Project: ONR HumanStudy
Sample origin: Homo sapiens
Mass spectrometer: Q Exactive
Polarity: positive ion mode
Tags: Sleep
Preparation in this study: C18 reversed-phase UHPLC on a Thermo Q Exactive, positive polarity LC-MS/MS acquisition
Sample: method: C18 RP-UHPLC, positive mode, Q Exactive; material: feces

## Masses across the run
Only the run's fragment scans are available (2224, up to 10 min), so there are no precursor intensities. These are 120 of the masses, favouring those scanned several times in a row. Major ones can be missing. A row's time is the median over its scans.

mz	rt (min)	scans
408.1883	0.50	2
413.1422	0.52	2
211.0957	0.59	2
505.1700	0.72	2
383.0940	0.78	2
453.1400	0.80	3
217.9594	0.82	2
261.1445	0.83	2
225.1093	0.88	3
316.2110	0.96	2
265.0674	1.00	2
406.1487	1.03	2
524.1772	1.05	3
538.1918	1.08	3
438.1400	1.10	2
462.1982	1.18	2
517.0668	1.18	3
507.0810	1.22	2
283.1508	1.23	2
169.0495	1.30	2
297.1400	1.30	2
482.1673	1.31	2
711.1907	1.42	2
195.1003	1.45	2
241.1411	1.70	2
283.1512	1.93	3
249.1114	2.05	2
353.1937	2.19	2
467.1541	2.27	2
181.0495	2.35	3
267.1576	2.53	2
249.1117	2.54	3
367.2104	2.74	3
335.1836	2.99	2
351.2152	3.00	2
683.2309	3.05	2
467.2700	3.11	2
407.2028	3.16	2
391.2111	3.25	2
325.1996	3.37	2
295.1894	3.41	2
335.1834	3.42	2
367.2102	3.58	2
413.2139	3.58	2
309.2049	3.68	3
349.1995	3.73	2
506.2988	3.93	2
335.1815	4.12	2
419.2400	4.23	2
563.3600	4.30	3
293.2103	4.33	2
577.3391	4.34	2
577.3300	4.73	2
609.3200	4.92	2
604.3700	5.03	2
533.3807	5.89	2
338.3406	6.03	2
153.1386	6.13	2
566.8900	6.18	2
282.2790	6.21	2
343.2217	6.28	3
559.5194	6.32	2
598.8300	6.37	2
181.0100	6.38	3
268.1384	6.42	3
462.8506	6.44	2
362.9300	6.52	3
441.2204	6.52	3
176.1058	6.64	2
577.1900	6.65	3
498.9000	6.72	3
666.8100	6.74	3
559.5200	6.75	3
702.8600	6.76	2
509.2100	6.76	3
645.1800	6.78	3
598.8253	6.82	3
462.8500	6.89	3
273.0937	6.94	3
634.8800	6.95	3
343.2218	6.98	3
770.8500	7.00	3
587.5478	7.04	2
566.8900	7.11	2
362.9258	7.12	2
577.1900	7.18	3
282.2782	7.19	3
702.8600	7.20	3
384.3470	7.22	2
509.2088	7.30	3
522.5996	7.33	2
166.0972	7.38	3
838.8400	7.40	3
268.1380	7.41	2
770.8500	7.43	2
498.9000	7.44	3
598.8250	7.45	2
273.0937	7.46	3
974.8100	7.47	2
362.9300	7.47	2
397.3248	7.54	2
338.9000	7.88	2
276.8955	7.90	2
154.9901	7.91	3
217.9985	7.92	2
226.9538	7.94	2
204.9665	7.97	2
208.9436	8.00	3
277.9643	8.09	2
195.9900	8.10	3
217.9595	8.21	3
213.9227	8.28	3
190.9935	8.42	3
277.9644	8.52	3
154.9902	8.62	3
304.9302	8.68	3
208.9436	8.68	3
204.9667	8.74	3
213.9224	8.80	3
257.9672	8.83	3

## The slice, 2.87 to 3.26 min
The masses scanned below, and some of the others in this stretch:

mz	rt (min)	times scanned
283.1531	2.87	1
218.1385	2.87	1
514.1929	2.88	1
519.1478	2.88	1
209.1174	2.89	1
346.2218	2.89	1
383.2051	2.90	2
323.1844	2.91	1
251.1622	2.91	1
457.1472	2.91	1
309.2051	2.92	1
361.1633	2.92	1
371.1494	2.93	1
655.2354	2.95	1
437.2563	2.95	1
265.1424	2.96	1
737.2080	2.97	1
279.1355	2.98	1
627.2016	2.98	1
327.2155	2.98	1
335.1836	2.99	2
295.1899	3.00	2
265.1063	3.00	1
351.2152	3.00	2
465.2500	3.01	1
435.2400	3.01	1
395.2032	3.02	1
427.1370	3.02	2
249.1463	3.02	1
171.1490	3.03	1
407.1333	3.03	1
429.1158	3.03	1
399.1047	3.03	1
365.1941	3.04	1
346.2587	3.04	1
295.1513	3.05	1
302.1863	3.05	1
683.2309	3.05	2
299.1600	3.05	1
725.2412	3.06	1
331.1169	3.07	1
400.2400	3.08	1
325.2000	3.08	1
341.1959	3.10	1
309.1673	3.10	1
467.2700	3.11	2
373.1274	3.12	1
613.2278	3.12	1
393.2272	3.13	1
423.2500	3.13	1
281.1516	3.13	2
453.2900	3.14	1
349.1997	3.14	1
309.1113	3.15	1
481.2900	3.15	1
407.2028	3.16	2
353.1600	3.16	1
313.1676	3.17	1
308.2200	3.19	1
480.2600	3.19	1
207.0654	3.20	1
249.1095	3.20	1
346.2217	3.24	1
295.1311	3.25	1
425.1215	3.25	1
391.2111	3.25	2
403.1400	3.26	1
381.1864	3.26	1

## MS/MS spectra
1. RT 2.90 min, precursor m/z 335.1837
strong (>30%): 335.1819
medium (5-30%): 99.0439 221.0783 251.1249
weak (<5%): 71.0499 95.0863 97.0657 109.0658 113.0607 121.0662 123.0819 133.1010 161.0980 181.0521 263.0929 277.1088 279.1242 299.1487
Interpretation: Ion C17H28NaO5+, likely [M+Na]+ of C17H28O5; structure open. Confidence 0.78.
Fragment ions:
- m/z 335.1819 precursor
- m/z 251.1249 C12H20NaO4+
- m/z 221.0783 C10H14NaO4+
- m/z 133.1010 C10H13+
- m/z 113.0607 C6H9O2+
- m/z 109.0658 C7H9O+
- m/z 99.0439 C5H7O2+
- m/z 97.0657 C6H9O+
- m/z 95.0863 C7H11+
- m/z 71.0499 C4H7O+

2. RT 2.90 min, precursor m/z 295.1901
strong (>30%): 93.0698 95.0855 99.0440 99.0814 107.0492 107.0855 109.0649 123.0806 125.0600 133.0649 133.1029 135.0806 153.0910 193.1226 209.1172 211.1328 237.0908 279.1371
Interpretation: Ion C17H27O4+, likely [M+H]+ of C17H26O4; structure open. Confidence 0.82.
Fragment ions:
- m/z 211.1328 C12H19O3+
- m/z 209.1172 C12H17O3+
- m/z 193.1226 C12H17O2+
- m/z 153.0910 C9H13O2+
- m/z 135.0806 C9H11O+
- m/z 133.0649 C9H9O+
- m/z 125.0600 C7H9O2+
- m/z 123.0806 C8H11O+
- m/z 109.0649 C7H9O+
- m/z 107.0855 C8H11+
- m/z 107.0492 C7H7O+
- m/z 99.0814 C6H11O+
- m/z 99.0440 C5H7O2+
- m/z 95.0855 C7H11+
- m/z 93.0698 C7H9+

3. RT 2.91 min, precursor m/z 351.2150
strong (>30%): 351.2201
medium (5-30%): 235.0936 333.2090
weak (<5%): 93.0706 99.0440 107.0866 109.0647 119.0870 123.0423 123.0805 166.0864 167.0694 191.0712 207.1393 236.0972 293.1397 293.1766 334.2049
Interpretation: By mass alone: 107.0866 C8H11+, 93.0706 C7H9+.

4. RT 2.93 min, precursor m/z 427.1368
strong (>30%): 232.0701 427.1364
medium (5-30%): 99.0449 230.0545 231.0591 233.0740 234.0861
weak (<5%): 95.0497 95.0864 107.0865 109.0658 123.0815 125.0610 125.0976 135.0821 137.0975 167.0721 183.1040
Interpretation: Ion C21H24NaO8+, likely [M+Na]+ of C21H24O8; structure open. This scan alone may not settle the call. Confidence 0.73.
Fragment ions:
- m/z 427.1364 precursor
- m/z 232.0701 C11H13NaO4+•
- m/z 230.0545 C11H11NaO4+•
- m/z 123.0815 C8H11O+
- m/z 109.0658 C7H9O+
- m/z 107.0865 C8H11+
- m/z 99.0449 C5H7O2+
- m/z 95.0864 C7H11+
- m/z 95.0497 C6H7O+

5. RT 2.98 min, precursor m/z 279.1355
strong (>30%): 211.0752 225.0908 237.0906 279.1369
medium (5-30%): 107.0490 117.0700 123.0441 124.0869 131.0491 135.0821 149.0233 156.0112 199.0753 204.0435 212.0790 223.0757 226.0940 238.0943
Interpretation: Tentatively Oc1ccc2cc1Oc1ccc(cc1)CCC=CC=CC2 or a related isomer (C19H18O2, [M+H]+). Confidence 0.51.
Ranked candidates for C19H18O2 [M+H]+:
- Oc1ccc2cc1Oc1ccc(cc1)CCC=CC=CC2 (0.41)
- Oc1ccc2cc1-c1cc(ccc1O)CCC=CC=CC2 (0.03)
- none of these (0.56)
Fragment ions:
- m/z 279.1369 precursor
- m/z 237.0906 C16H13O2+
- m/z 225.0908 C15H13O2+
- m/z 223.0757 C15H11O2+
- m/z 211.0752 C14H11O2+
- m/z 199.0753 C13H11O2+
- m/z 131.0491 C9H7O+
- m/z 123.0441 C7H7O2+
- m/z 117.0700 C9H9+
- m/z 107.0490 C7H7O+

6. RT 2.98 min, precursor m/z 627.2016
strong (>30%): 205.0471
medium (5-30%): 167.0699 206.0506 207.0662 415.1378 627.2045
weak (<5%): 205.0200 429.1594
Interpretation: Tentative composition C30H36NaO13+. This ion alone may not settle the call. Confidence 0.59.
Fragment ions:
- m/z 627.2045 precursor
- m/z 207.0662 C11H11O4+
- m/z 205.0471 C9H10NaO4+
- m/z 167.0699 C9H11O3+

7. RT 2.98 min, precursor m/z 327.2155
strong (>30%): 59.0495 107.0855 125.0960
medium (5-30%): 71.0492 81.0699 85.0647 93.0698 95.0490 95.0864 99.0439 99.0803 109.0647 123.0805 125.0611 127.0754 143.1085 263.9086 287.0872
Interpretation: Ion C18H31O5+, likely [M+H]+ of C18H30O5; structure open. Confidence 0.83.
Fragment ions:
- m/z 127.0754 C7H11O2+
- m/z 125.0960 C8H13O+
- m/z 123.0805 C8H11O+
- m/z 109.0647 C7H9O+
- m/z 107.0855 C8H11+
- m/z 99.0803 C6H11O+
- m/z 99.0439 C5H7O2+
- m/z 95.0864 C7H11+
- m/z 95.0490 C6H7O+
- m/z 93.0698 C7H9+
- m/z 85.0647 C5H9O+
- m/z 81.0699 C6H9+
- m/z 71.0492 C4H7O+
- m/z 59.0495 C3H7O+

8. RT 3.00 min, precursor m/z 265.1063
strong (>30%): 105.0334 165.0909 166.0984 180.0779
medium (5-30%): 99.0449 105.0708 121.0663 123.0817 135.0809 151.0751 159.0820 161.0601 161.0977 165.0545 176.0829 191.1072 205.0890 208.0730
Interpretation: Ion C14H17O5+, likely [M+H]+ of C14H16O5; structure open. Confidence 0.75.
Fragment ions:
- m/z 208.0730 C11H12O4+•
- m/z 191.1072 C12H15O2+
- m/z 180.0779 C10H12O3+•
- m/z 176.0829 C11H12O2+•
- m/z 166.0984 C10H14O2+•
- m/z 165.0909 C10H13O2+
- m/z 165.0545 C9H9O3+
- m/z 161.0601 C10H9O2+
- m/z 151.0751 C9H11O2+
- m/z 135.0809 C9H11O+
- m/z 105.0708 C8H9+
- m/z 105.0334 C7H5O+
- m/z 99.0449 C5H7O2+

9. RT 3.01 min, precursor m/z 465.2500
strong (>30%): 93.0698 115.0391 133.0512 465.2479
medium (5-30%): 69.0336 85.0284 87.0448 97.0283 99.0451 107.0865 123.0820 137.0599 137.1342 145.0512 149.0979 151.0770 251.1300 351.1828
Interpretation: Tentative composition C25H37O8+. Confidence 0.68.
Fragment ions:
- m/z 465.2479 precursor
- m/z 351.1828 C19H27O6+
- m/z 137.0599 C8H9O2+
- m/z 115.0391 C5H7O3+
- m/z 107.0865 C8H11+
- m/z 99.0451 C5H7O2+
- m/z 97.0283 C5H5O2+
- m/z 93.0698 C7H9+
- m/z 87.0448 C4H7O2+
- m/z 85.0284 C4H5O2+
- m/z 69.0336 C4H5O+

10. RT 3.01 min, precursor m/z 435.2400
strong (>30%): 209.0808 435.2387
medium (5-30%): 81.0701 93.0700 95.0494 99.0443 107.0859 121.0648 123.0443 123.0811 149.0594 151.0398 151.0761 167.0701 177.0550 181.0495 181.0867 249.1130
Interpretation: Candidate ion formulas, none certain: C24H35O7+, score 0.53; C25H31N4O3+, score 0.10. If right, neutral C24H34O7, [M+H]+. If C24H35O7+: assigned ions: 249.1130 C14H17O4+, 209.0808 C11H13O4+, 181.0867 C10H13O3+, 181.0495 C9H9O4+, 177.0550 C10H9O3+, 167.0701 C9H11O3+, 151.0761 C9H11O2+, 151.0398 C8H7O3+, 149.0594 C9H9O2+, 123.0811 C8H11O+, 123.0443 C7H7O2+, 121.0648 C8H9O+, 107.0859 C8H11+, 99.0443 C5H7O2+, 95.0494 C6H7O+, 93.0700 C7H9+, 81.0701 C6H9+.

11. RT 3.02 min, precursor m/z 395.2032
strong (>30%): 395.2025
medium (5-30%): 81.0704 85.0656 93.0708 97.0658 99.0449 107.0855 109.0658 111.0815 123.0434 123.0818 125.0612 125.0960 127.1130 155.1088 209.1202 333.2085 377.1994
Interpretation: Ion C19H32NaO7+, likely [M+Na]+ of C19H32O7; structure open. This scan alone may not settle the call. Confidence 0.73.
Fragment ions:
- m/z 395.2025 precursor
- m/z 125.0960 C8H13O+
- m/z 123.0434 C7H7O2+
- m/z 111.0815 C7H11O+
- m/z 109.0658 C7H9O+
- m/z 107.0855 C8H11+
- m/z 99.0449 C5H7O2+
- m/z 97.0658 C6H9O+
- m/z 93.0708 C7H9+
- m/z 85.0656 C5H9O+
- m/z 81.0704 C6H9+

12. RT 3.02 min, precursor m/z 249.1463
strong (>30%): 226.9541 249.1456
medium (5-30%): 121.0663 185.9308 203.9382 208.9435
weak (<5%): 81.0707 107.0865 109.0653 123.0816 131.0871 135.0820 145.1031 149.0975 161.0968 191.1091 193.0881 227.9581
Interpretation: By mass alone: 123.0816 C8H11O+, 107.0865 C8H11+, 81.0707 C6H9+.

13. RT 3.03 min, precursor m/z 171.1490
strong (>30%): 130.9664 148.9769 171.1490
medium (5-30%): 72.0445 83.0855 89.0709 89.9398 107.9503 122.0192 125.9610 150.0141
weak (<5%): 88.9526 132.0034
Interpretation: Tentative composition C9H19N2O+. Some main peaks are unassigned, so the spectrum may be mixed.

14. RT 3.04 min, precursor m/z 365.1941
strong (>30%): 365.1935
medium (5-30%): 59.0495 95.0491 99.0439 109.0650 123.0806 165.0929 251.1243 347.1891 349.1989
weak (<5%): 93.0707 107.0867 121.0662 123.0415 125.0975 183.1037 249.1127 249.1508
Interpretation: Tentative composition C18H30NaO6+. This ion alone may not settle the call. Confidence 0.79.
Fragment ions:
- m/z 365.1935 precursor
- m/z 251.1243 C12H20NaO4+
- m/z 123.0806 C8H11O+
- m/z 123.0415 C5H8NaO2+
- m/z 109.0650 C7H9O+
- m/z 107.0867 C8H11+
- m/z 99.0439 C5H7O2+
- m/z 95.0491 C6H7O+
- m/z 93.0707 C7H9+
- m/z 59.0495 C3H7O+

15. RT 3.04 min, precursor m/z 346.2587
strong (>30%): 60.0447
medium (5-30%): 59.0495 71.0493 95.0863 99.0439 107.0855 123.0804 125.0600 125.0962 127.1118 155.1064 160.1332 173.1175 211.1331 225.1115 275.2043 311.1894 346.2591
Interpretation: Tentative composition C18H36NO5+. Confidence 0.57.
Fragment ions:
- m/z 346.2591 precursor
- m/z 173.1175 C9H17O3+
- m/z 160.1332 C8H18NO2+
- m/z 155.1064 C9H15O2+
- m/z 127.1118 C8H15O+
- m/z 125.0962 C8H13O+
- m/z 125.0600 C7H9O2+
- m/z 123.0804 C8H11O+
- m/z 107.0855 C8H11+
- m/z 99.0439 C5H7O2+
- m/z 95.0863 C7H11+
- m/z 71.0493 C4H7O+
- m/z 60.0447 C2H6NO+
- m/z 59.0495 C3H7O+

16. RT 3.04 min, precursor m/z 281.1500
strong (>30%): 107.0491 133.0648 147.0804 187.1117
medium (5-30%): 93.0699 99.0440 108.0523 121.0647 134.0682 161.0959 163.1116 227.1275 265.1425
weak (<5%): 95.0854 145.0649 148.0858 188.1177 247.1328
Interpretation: By mass alone: 93.0699 C7H9+. Candidate ion formulas, none certain: C14H21N2O4+, score 0.21.

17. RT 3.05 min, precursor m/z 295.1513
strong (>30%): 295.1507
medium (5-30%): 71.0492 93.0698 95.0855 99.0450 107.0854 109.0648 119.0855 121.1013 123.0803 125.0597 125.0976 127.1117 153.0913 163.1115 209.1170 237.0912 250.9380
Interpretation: Reads as inorganic or metal-containing ion. This scan alone may not settle the call. Confidence 0.75.

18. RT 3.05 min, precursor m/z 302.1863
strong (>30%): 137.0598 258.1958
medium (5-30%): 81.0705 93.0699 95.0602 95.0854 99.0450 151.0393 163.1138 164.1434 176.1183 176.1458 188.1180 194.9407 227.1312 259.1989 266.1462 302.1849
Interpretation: Neutral losses: CO2 to 258.1958. By mass alone: 164.1434 C11H18N+, 99.0450 C5H7O2+, 95.0854 C7H11+, 95.0602 C5H7N2+, 93.0699 C7H9+, 81.0705 C6H9+. Candidate ion formulas, none certain: C17H24N3O2+, score 0.41.

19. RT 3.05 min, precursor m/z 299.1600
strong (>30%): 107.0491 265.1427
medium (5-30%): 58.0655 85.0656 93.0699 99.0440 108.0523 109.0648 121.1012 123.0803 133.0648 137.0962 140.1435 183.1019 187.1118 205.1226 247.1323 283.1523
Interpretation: By mass alone: 140.1435 C9H18N+, 121.1012 C9H13+, 93.0699 C7H9+, 85.0656 C5H9O+, 58.0655 C3H8N+.

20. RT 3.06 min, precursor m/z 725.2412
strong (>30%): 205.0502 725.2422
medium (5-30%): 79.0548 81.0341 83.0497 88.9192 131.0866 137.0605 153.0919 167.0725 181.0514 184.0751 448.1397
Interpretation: By mass alone: 131.0866 C10H11+, 81.0341 C5H5O+, 79.0548 C6H7+.

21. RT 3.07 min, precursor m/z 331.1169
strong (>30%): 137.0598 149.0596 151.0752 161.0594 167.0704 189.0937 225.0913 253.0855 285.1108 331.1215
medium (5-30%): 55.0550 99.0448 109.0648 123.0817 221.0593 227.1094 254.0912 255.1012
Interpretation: Neutral losses: CH2O2 to 285.1108. By mass alone: 99.0448 C5H7O2+, 55.0550 C4H7+.

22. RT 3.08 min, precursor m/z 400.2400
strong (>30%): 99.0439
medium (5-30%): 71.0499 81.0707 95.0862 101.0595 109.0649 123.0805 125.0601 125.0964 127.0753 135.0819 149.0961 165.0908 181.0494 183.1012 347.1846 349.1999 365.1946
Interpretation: By mass alone: 95.0862 C7H11+, 81.0707 C6H9+, 71.0499 C4H7O+.

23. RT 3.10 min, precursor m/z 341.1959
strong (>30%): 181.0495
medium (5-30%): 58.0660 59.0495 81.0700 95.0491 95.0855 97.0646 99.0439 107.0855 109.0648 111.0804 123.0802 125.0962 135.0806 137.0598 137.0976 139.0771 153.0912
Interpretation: Tentative composition C18H29O6+. This ion alone may not settle the call. Confidence 0.54.
Fragment ions:
- m/z 181.0495 C9H9O4+
- m/z 153.0912 C9H13O2+
- m/z 137.0598 C8H9O2+
- m/z 135.0806 C9H11O+
- m/z 125.0962 C8H13O+
- m/z 123.0802 C8H11O+
- m/z 111.0804 C7H11O+
- m/z 109.0648 C7H9O+
- m/z 107.0855 C8H11+
- m/z 99.0439 C5H7O2+
- m/z 97.0646 C6H9O+
- m/z 95.0855 C7H11+
- m/z 95.0491 C6H7O+
- m/z 81.0700 C6H9+
- m/z 59.0495 C3H7O+

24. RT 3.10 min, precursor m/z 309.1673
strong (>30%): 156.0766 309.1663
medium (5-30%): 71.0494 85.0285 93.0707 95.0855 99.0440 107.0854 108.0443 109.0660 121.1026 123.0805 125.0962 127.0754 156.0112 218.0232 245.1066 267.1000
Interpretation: By mass alone: 109.0660 C7H9O+, 107.0854 C8H11+, 95.0855 C7H11+, 93.0707 C7H9+, 85.0285 C4H5O2+.

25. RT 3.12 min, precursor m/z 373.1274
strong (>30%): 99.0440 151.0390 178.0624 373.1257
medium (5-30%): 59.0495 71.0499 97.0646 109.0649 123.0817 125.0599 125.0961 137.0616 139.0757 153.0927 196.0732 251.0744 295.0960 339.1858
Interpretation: Tentative composition C20H21O7+. This scan alone may not settle the call. Confidence 0.75.
Fragment ions:
- m/z 373.1257 precursor
- m/z 295.0960 C18H15O4+
- m/z 196.0732 C10H12O4+•
- m/z 178.0624 C10H10O3+•
- m/z 151.0390 C8H7O3+
- m/z 139.0757 C8H11O2+
- m/z 125.0961 C8H13O+
- m/z 125.0599 C7H9O2+
- m/z 109.0649 C7H9O+
- m/z 99.0440 C5H7O2+
- m/z 97.0646 C6H9O+
- m/z 71.0499 C4H7O+
- m/z 59.0495 C3H7O+

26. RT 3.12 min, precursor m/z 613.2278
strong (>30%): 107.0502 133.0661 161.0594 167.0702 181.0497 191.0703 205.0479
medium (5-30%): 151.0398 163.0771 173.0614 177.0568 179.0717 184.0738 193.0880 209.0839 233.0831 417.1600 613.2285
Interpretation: By mass alone: 107.0502 C7H7O+. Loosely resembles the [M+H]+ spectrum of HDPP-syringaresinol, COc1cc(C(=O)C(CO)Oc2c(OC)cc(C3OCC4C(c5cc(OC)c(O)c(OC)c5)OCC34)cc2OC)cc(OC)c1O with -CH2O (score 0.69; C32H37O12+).

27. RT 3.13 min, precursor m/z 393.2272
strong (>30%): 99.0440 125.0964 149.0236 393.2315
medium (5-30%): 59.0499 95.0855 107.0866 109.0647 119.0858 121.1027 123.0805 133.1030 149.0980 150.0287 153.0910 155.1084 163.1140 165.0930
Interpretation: By mass alone: 119.0858 C9H11+, 107.0866 C8H11+, 95.0855 C7H11+, 59.0499 C3H7O+.

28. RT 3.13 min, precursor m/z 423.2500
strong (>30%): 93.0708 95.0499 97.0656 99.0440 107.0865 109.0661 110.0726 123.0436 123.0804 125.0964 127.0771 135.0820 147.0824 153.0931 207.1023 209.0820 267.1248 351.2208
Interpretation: By mass alone: 107.0865 C8H11+, 97.0656 C6H9O+, 95.0499 C6H7O+, 93.0708 C7H9+.

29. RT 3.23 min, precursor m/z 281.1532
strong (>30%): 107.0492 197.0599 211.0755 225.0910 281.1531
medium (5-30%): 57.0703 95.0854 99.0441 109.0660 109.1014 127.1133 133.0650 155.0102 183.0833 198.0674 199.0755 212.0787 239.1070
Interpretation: Ion C19H21O2+, likely [M+H]+ of C19H20O2; structure open. Confidence 0.76.
Ranked candidates for C19H20O2 [M+H]+:
- Oc1ccc2cc1-c1cc(ccc1O)CCCC=CCC2 (in silico) (0.07)
- Oc1ccc2cc1Oc1ccc(cc1)CCCC=CCC2 (0.04)
- none of these (0.89)
Fragment ions:
- m/z 281.1531 precursor
- m/z 239.1070 C16H15O2+
- m/z 225.0910 C15H13O2+
- m/z 211.0755 C14H11O2+
- m/z 199.0755 C13H11O2+
- m/z 197.0599 C13H9O2+
- m/z 133.0650 C9H9O+
- m/z 109.1014 C8H13+
- m/z 109.0660 C7H9O+
- m/z 107.0492 C7H7O+
- m/z 99.0441 C5H7O2+
- m/z 95.0854 C7H11+
- m/z 57.0703 C4H9+

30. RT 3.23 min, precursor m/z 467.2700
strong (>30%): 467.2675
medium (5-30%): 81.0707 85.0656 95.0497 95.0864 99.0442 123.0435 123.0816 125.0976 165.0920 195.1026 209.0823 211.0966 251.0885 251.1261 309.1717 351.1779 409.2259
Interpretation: By mass alone: 123.0816 C8H11O+, 95.0864 C7H11+, 95.0497 C6H7O+, 85.0656 C5H9O+, 81.0707 C6H9+.

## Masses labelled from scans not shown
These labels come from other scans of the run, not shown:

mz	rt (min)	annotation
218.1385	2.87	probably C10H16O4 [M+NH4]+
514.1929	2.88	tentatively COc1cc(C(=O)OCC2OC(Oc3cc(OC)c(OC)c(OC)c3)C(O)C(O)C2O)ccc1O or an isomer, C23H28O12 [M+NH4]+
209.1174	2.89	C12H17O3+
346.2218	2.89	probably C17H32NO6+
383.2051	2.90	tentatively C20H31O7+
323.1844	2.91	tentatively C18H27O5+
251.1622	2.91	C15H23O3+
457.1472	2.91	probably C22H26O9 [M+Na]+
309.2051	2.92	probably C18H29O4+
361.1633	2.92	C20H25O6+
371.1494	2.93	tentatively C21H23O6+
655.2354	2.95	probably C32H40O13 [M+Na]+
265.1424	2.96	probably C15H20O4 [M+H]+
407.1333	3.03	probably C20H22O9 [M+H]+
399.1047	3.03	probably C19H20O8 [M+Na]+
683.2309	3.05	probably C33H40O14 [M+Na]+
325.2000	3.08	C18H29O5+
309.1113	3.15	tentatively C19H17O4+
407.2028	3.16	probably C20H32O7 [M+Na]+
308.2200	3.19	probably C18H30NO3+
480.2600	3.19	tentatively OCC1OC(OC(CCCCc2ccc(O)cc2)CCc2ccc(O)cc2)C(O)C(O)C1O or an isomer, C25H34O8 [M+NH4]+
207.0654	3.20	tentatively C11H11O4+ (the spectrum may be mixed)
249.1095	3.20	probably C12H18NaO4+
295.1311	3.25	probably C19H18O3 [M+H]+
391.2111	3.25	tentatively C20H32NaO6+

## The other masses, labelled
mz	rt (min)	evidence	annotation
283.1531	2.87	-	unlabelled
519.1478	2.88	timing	probably [M+Na]+ of the molecule that gives 514.1929 (C23H28O12)
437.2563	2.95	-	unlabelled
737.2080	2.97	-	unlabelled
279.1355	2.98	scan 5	tentatively Oc1ccc2cc1Oc1ccc(cc1)CCC=CC=CC2 or an isomer, C19H18O2 [M+H]+
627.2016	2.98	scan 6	tentatively C30H36NaO13+
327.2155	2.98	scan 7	probably C18H30O5 [M+H]+
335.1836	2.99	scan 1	probably C17H28O5 [M+Na]+
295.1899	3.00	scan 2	probably C17H26O4 [M+H]+
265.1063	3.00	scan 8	probably C14H16O5 [M+H]+
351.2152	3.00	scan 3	unlabelled
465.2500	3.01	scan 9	tentatively C25H37O8+
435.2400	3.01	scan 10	unlabelled
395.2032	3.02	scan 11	probably C19H32O7 [M+Na]+
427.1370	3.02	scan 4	probably C21H24O8 [M+Na]+
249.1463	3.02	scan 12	unlabelled
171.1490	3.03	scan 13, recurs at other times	tentatively C9H19N2O+ (the spectrum may be mixed) (perhaps background, or a peak's tail)
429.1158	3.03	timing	probably [M+Na]+ of the molecule that gives 407.1333 (C20H22O9)
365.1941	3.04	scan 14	tentatively C18H30NaO6+
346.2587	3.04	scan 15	tentatively C18H36NO5+
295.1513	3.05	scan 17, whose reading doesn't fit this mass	unlabelled
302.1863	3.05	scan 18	unlabelled
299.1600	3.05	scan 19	unlabelled
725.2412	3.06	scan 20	unlabelled
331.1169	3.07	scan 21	unlabelled
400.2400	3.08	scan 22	unlabelled
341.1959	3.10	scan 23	tentatively C18H29O6+
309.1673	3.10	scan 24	unlabelled
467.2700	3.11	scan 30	unlabelled
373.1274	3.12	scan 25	tentatively C20H21O7+
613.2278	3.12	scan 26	unlabelled
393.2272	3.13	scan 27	unlabelled
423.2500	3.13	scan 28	unlabelled
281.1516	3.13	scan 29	probably C19H20O2 [M+H]+
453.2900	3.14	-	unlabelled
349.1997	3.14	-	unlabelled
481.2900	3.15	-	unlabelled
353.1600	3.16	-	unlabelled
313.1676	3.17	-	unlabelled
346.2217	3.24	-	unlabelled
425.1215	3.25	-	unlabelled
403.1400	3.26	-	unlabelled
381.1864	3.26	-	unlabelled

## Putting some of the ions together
- At 2.88 min, 2 masses probably come from one molecule, tentatively COc1cc(C(=O)OCC2OC(Oc3cc(OC)c(OC)c(OC)c3)C(O)C(O)C2O)ccc1O or an isomer (C23H28O12): 514.1929 [M+NH4]+ and 519.1478 [M+Na]+.
- At 3.03 min, 2 masses probably come from one molecule, C20H22O9: 407.1333 [M+H]+ and 429.1158 [M+Na]+.